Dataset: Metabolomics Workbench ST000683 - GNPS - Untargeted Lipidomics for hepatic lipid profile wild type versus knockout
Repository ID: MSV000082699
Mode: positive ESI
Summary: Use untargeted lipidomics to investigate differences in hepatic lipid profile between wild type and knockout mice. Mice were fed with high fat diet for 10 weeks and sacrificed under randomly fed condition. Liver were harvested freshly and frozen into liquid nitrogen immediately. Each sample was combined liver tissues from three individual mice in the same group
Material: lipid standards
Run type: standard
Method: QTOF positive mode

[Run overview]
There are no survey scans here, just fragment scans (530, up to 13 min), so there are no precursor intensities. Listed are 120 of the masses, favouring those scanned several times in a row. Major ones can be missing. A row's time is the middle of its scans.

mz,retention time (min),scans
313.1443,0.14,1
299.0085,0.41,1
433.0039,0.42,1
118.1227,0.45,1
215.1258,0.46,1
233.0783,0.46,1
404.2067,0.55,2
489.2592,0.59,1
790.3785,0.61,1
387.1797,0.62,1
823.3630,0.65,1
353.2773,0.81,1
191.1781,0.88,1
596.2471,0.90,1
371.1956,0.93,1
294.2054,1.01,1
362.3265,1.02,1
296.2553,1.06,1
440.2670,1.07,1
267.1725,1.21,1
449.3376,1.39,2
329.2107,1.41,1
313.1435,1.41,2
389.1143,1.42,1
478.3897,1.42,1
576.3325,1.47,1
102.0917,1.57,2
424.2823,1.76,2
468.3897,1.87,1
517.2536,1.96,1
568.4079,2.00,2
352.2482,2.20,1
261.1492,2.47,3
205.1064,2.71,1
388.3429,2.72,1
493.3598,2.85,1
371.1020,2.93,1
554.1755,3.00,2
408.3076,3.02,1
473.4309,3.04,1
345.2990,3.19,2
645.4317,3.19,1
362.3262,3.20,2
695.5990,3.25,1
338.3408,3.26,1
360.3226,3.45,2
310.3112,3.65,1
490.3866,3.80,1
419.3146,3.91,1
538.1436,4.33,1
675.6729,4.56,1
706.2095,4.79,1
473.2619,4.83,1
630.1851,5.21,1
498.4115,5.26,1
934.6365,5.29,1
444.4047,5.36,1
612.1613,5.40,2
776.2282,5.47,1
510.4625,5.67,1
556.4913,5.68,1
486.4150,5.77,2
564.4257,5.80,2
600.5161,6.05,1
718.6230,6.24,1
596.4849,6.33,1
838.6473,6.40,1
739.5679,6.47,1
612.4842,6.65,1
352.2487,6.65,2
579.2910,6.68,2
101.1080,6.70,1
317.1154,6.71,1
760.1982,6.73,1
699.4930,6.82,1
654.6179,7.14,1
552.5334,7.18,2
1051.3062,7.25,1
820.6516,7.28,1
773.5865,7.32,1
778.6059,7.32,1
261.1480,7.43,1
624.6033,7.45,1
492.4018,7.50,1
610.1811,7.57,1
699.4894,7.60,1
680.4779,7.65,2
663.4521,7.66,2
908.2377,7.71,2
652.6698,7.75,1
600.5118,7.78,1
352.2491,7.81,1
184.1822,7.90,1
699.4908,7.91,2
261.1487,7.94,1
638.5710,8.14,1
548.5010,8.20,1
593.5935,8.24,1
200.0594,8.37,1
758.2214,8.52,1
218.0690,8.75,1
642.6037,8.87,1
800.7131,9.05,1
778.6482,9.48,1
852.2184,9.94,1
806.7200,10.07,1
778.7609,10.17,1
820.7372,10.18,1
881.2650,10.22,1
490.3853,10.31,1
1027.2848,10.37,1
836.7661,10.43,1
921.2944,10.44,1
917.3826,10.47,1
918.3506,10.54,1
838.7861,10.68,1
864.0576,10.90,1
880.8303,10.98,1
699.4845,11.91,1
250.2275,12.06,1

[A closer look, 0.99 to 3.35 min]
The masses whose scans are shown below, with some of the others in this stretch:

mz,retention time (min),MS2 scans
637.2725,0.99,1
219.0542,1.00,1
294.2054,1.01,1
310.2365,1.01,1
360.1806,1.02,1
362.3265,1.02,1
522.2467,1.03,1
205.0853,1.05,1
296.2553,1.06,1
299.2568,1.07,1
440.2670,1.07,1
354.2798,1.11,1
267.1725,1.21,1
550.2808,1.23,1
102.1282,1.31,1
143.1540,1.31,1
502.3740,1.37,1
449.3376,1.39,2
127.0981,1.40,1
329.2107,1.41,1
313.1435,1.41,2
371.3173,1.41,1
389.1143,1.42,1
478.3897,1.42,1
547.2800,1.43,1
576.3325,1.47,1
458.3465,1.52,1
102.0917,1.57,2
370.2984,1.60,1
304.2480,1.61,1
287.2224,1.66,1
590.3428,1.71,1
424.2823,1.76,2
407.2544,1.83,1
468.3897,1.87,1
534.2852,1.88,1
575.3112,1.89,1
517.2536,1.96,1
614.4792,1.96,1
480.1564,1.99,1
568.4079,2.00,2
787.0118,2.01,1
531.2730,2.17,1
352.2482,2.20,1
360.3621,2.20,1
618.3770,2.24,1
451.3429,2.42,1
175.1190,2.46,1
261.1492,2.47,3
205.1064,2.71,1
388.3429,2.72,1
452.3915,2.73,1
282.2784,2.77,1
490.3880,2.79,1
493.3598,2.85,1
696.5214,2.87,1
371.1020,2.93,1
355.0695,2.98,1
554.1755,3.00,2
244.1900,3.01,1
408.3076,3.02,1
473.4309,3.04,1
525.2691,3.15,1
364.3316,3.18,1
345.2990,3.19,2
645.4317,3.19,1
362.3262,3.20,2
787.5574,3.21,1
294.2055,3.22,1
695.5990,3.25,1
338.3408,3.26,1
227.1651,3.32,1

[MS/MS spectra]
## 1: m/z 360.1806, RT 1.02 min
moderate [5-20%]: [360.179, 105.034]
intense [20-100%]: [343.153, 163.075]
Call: Tentatively Di(propylene glycol) dibenzoate, CC(COCC(C)OC(=O)c1ccccc1)OC(=O)c1ccccc1 or a related isomer (C20H22O5, [M+NH4]+).
Structure candidates for C20H22O5 [M+NH4]+, most likely first: 40% Di(propylene glycol) dibenzoate, CC(COCC(C)OC(=O)c1ccccc1)OC(=O)c1ccccc1; 8% 3-(3-benzoyloxypropoxy)propyl benzoate, O=C(OCCCOCCCOC(=O)c1ccccc1)c1ccccc1; 4% 2-(2-benzoyloxypropoxy)propyl benzoate, CC(COC(=O)c1ccccc1)OCC(C)OC(=O)c1ccccc1; 3% 2-(1-benzoyloxypropan-2-yloxy)propyl benzoate, CC(COC(=O)c1ccccc1)OC(C)COC(=O)c1ccccc1; 45% other
Fragment ions: 105.034 C7H5O+; 163.075 C10H11O2+; 343.153 C20H23O5+; 360.179 precursor

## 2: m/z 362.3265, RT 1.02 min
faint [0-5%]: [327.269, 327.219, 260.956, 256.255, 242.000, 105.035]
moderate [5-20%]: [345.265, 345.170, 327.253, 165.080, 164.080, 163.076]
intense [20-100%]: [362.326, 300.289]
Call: Ion formula probably C20H44NO4+.

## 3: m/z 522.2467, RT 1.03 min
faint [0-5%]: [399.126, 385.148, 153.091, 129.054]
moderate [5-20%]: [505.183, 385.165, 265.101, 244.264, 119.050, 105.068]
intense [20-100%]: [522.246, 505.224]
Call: Unassigned.

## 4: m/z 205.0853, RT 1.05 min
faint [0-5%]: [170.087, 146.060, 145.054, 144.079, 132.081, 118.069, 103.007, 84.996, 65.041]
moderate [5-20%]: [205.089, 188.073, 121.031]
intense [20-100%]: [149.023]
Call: Tentatively Monobutyl phthalate, CCCCOC(=O)c1ccccc1C(=O)O or a related isomer (C12H14O4, [M+H-H2O]+).
Structure candidates for C12H14O4 [M+H-H2O]+, most likely first: 35% Monobutyl phthalate, CCCCOC(=O)c1ccccc1C(=O)O; 65% other
Fragment ions: 149.023 C8H5O3+

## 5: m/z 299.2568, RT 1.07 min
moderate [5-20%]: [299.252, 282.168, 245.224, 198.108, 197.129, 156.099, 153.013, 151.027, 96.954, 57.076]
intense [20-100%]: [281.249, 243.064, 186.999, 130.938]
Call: Ion formula probably C18H35O3+. The call may need more than this one scan. Much of the strong signal is not assigned to this ion.

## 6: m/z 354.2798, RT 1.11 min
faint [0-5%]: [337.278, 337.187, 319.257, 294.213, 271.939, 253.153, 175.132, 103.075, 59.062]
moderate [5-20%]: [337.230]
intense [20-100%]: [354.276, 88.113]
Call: Tentative formulas, best first: C24H36NO+, score 0.42. Small ions: 88.113 C5H14N+.

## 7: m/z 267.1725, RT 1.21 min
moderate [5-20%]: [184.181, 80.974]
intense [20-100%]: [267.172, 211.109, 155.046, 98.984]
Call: Tributyl phosphate, CCCCOP(=O)(OCCCC)OCCCC; C12H27O4P, [M+H]+. No standard was run.
Structure candidates for C12H27O4P [M+H]+, most likely first: 92% Tributyl phosphate, CCCCOP(=O)(OCCCC)OCCCC; 8% other
Fragment ions: 80.974 H2O3P+; 98.984 H4O4P+; 155.046 C4H12O4P+; 211.109 C8H20O4P+ from *OP(=O)(OCCCC)OCCCC; 267.172 precursor

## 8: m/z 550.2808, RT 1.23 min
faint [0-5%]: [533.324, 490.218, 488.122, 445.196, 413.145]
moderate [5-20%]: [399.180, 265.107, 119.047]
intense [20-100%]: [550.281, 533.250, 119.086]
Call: Ion formula probably C32H40NO7+.
Fragment ions: 119.086 C9H11+; 265.107 C14H17O5+; 399.180 C23H27O6+; 533.250 C32H37O7+; 550.281 precursor

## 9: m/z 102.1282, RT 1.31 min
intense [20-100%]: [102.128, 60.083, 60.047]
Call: Ion formula probably C6H16N+.

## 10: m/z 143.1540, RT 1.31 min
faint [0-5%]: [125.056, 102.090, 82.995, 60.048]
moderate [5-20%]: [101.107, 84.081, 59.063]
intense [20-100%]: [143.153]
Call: C8H19N2+; most likely C8H18N2 as [M+H]+. No structure assigned. Likely class: Organonitrogen compounds.
Structure candidates for C8H18N2 [M+H]+, most likely first: 13% N,N'-di(propan-2-yl)ethene-1,2-diamine, CC(C)NC=CNC(C)C; 7% N,N'-di(propan-2-yl)ethanimidamide, CC(=NC(C)C)NC(C)C; 80% other
Fragment ions: 84.081 C5H10N+; 101.107 C5H13N2+; 143.153 precursor

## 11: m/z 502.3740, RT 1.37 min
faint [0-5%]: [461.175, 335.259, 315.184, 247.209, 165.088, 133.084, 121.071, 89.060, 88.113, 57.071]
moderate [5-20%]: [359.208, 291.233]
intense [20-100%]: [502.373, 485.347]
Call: Neutral losses: NH3 to 485.347.

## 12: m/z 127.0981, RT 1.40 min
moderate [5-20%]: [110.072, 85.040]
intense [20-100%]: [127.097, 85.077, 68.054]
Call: Ion formula probably C5H11N4+. The call may need more than this one scan.

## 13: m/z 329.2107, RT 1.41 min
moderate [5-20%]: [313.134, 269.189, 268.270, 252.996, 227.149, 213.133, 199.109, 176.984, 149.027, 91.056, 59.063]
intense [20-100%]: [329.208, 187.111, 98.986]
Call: C21H29O3+; most likely C21H28O3 as [M+H]+. No structure assigned.
Structure candidates for C21H28O3 [M+H]+, most likely first: 39% methyl 7-oxodehydroabietate, COC(=O)C1(C)CCCC2(C)c3ccc(C(C)C)cc3C(=O)CC12; 12% CCC1(C(=O)O)CCCC2(C)c3ccc(C(C)C)cc3C(=O)CC12; 7% CCC12CCC3c4ccc(OC)cc4CC3C1CCC2OC(C)=O; 42% other
Fragment ions: 187.111 C13H15O+; 269.189 C19H25O+; 329.208 precursor

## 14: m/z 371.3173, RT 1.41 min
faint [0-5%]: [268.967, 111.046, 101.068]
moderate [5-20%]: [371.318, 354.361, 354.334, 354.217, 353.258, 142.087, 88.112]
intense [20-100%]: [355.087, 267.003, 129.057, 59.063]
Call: Ion formula probably C22H43O4+. The call may need more than this one scan.

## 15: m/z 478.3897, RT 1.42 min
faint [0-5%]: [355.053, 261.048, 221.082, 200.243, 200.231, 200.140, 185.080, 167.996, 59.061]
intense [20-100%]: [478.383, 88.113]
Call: Small ions: 88.113 C5H14N+, 59.061 C2H7N2+.

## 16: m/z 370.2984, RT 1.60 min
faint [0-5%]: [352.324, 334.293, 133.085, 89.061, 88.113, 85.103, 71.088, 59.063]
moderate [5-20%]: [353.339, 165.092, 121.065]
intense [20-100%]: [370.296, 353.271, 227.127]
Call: Neutral losses: NH3 to 353.271. Small ions: 165.092 C10H13O2+, 121.065 C8H9O+.

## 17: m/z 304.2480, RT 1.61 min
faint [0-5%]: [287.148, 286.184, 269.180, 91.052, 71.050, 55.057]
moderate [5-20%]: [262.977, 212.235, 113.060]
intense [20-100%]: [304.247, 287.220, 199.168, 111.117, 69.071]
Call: Likely 2,2,4-Trimethyl-1,3-pentadienol diisobutyrate, CC(C)C(=O)OCC(C)(C)C(OC(=O)C(C)C)C(C)C (C16H30O4, [M+NH4]+).
Structure candidates for C16H30O4 [M+NH4]+, most likely first: 87% 2,2,4-Trimethyl-1,3-pentadienol diisobutyrate, CC(C)C(=O)OCC(C)(C)C(OC(=O)C(C)C)C(C)C; 13% other
Fragment ions: 111.117 C8H15+; 113.060 C6H9O2+; 199.168 C12H23O2+; 287.220 C16H31O4+; 304.247 precursor

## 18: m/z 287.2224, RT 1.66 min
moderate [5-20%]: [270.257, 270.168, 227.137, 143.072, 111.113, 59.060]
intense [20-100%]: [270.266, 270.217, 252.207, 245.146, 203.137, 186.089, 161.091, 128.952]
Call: Appears at about the same time as scan 17, and the two masses fit one molecule, C16H30O4, as [M+NH4]+ there and [M+H]+ here. Without that clue: Small ions: 59.060 C2H7N2+.

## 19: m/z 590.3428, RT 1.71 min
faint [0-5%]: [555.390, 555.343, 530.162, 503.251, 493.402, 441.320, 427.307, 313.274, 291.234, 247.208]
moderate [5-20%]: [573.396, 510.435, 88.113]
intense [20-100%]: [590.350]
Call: Small ions: 88.113 C5H14N+.

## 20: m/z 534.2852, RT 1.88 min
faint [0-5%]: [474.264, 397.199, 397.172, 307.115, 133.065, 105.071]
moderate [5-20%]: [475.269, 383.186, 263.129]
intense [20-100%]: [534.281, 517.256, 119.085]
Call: Neutral losses: NH3 to 517.256. Small ions: 119.085 C9H11+.

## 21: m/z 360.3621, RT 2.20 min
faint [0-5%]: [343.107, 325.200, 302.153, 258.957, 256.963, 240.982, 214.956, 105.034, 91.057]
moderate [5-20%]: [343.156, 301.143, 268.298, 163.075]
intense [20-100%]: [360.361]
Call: Ion formula C25H46N+; adduct and structure open.

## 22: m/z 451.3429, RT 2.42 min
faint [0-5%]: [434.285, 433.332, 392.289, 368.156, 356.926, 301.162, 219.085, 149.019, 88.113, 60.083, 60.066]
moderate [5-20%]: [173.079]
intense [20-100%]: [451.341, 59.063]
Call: Neutral losses: H2O to 433.332. Small ions: 88.113 C5H14N+.

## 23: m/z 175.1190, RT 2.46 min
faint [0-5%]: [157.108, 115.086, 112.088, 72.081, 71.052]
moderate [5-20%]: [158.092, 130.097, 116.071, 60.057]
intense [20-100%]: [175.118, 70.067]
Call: Level 2: Arginine | C6H14N4O2 | [M+H]+ | N=C(N)NCCCC(N)C(=O)O.
Fragment ions: 72.081 C4H10N+; 115.086 C5H11N2O+; 116.071 C5H10NO2+ from *CCCC(N)C(=O)O; 130.097 C5H12N3O+; 157.108 C6H13N4O+; 158.092 C6H12N3O2+; 175.118 precursor

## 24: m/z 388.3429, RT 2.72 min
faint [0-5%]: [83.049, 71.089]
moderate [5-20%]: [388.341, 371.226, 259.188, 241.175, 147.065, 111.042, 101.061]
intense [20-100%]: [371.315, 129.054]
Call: Likely Di(2-ethylhexyl) adipate, CCCCC(CC)COC(=O)CCCCC(=O)OCC(CC)CCCC or a close isomer (C22H42O4, [M+NH4]+).
Structure candidates for C22H42O4 [M+NH4]+, most likely first: 42% Di(2-ethylhexyl) adipate, CCCCC(CC)COC(=O)CCCCC(=O)OCC(CC)CCCC; 7% Dioctyl adipate, CCCCCCCCOC(=O)CCCCC(=O)OCCCCCCCC; 51% other
Fragment ions: 83.049 C5H7O+; 129.054 C6H9O3+; 147.065 C6H11O4+; 259.188 C14H27O4+; 371.315 C22H43O4+; 388.341 precursor

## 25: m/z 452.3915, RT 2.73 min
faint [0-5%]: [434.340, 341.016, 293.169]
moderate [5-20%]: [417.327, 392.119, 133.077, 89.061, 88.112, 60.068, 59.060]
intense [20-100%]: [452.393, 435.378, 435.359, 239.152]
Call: Small ions: 88.112 C5H14N+, 59.060 C2H7N2+.

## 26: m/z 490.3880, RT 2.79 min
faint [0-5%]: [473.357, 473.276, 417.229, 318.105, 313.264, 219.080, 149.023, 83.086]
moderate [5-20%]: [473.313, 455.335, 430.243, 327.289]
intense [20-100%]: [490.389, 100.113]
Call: Ion formula probably C30H52NO4+.
Fragment ions: 83.086 C6H11+; 100.113 C6H14N+; 149.023 C8H5O3+; 327.289 C20H39O3+; 490.389 precursor

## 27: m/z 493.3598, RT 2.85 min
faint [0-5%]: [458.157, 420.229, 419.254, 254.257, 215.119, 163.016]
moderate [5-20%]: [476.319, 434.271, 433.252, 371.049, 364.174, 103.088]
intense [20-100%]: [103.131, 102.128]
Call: Small ions: 103.088 C4H11N2O+, 102.128 C6H16N+.

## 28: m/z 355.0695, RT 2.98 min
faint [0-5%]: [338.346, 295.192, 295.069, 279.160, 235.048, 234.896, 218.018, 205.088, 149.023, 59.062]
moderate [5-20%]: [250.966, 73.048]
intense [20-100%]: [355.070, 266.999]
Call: Likely siloxane background ion.

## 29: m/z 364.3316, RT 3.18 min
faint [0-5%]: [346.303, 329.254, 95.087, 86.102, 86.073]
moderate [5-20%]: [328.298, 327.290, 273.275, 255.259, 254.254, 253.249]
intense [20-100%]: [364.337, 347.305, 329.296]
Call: Tentative formulas, best first: C22H42N3O+, score 0.95. Top candidate: [M+H]+ of C22H41N3O. Assuming C22H42N3O+: fragments: 347.305 C22H39N2O+, 329.296 C22H37N2+. Neutral losses: NH3 to 347.305, H2O + NH3 to 329.296.

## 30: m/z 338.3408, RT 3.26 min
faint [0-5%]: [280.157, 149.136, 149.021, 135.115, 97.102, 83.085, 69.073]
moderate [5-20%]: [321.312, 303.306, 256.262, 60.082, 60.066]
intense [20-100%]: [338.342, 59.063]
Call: Ion formula C22H44NO+; adduct and structure open.

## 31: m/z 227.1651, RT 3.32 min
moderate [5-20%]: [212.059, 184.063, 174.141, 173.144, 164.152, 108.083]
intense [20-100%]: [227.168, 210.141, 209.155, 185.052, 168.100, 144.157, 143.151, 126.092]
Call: Neutral losses: H2O to 209.155.

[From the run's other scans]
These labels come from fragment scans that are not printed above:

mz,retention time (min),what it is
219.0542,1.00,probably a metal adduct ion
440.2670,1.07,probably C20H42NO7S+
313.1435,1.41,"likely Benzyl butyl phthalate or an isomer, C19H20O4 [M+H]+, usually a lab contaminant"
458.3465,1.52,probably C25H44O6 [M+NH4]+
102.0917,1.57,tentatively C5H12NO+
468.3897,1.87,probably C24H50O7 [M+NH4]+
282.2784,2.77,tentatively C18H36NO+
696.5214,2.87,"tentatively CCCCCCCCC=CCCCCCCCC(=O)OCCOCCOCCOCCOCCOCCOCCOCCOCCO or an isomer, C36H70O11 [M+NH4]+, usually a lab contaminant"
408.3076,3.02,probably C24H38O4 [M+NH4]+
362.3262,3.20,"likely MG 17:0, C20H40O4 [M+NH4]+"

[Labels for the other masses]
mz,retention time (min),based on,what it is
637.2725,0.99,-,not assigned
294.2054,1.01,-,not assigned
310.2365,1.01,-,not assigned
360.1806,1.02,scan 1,"tentatively Di(propylene glycol) dibenzoate or an isomer, C20H22O5 [M+NH4]+, usually a lab contaminant"
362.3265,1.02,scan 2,tentatively C20H44NO4+
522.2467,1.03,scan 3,not assigned
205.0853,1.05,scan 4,"tentatively Monobutyl phthalate or an isomer, C12H14O4 [M+H-H2O]+, usually a lab contaminant"
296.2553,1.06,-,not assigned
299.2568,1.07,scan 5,tentatively C18H35O3+ (the spectrum may be mixed)
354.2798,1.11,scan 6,not assigned
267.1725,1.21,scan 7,"Tributyl phosphate, C12H27O4P [M+H]+, usually a lab contaminant"
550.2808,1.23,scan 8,tentatively C32H40NO7+
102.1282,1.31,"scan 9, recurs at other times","tentatively C6H16N+ (perhaps background, or a peak's tail)"
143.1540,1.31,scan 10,probably C8H18N2 [M+H]+
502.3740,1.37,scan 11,not assigned
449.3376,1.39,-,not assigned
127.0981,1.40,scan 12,tentatively C5H11N4+
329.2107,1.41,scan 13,probably C21H28O3 [M+H]+
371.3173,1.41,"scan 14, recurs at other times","tentatively C22H43O4+ (perhaps background, or a peak's tail)"
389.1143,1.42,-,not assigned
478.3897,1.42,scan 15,not assigned
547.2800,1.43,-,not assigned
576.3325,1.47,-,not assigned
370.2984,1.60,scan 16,not assigned
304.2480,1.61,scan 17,"likely 2,2,4-Trimethyl-1,3-pentadienol diisobutyrate, C16H30O4 [M+NH4]+, usually a lab contaminant"
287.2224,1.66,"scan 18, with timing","probably [M+H]+ of the molecule that gives 304.2480 (C16H30O4), usually a lab contaminant"
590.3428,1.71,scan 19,not assigned
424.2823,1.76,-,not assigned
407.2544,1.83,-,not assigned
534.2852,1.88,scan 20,not assigned
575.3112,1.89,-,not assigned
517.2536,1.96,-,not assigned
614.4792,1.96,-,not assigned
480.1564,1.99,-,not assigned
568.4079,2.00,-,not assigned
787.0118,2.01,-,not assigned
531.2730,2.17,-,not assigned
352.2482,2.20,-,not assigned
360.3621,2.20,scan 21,probably C25H46N+
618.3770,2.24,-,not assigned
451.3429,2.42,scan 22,not assigned
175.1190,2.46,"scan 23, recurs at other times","putatively Arginine, C6H14N4O2 [M+H]+ (perhaps background, or a peak's tail)"
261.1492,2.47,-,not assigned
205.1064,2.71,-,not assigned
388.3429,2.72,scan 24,"likely Di(2-ethylhexyl) adipate or an isomer, C22H42O4 [M+NH4]+, usually a lab contaminant"
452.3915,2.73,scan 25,not assigned
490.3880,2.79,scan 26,tentatively C30H52NO4+
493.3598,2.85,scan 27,not assigned
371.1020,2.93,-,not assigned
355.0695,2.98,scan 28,probably a siloxane background ion
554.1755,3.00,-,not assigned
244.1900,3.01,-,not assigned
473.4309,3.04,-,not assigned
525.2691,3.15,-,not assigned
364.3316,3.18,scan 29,not assigned
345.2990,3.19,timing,probably [M+H]+ of the molecule that gives 362.3262 (likely MG 17:0)
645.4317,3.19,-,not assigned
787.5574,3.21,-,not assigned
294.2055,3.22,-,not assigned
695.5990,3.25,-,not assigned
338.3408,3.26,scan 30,probably C22H44NO+
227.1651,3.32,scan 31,not assigned

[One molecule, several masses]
- At 1.61 min, 2 masses probably come from one molecule, likely 2,2,4-Trimethyl-1,3-pentadienol diisobutyrate (C16H30O4), usually a lab contaminant: 304.2480 [M+NH4]+ and 287.2224 [M+H]+.
- At 3.20 min, 2 masses probably come from one molecule, likely MG 17:0 (C20H40O4): 362.3262 [M+NH4]+ and 345.2990 [M+H]+.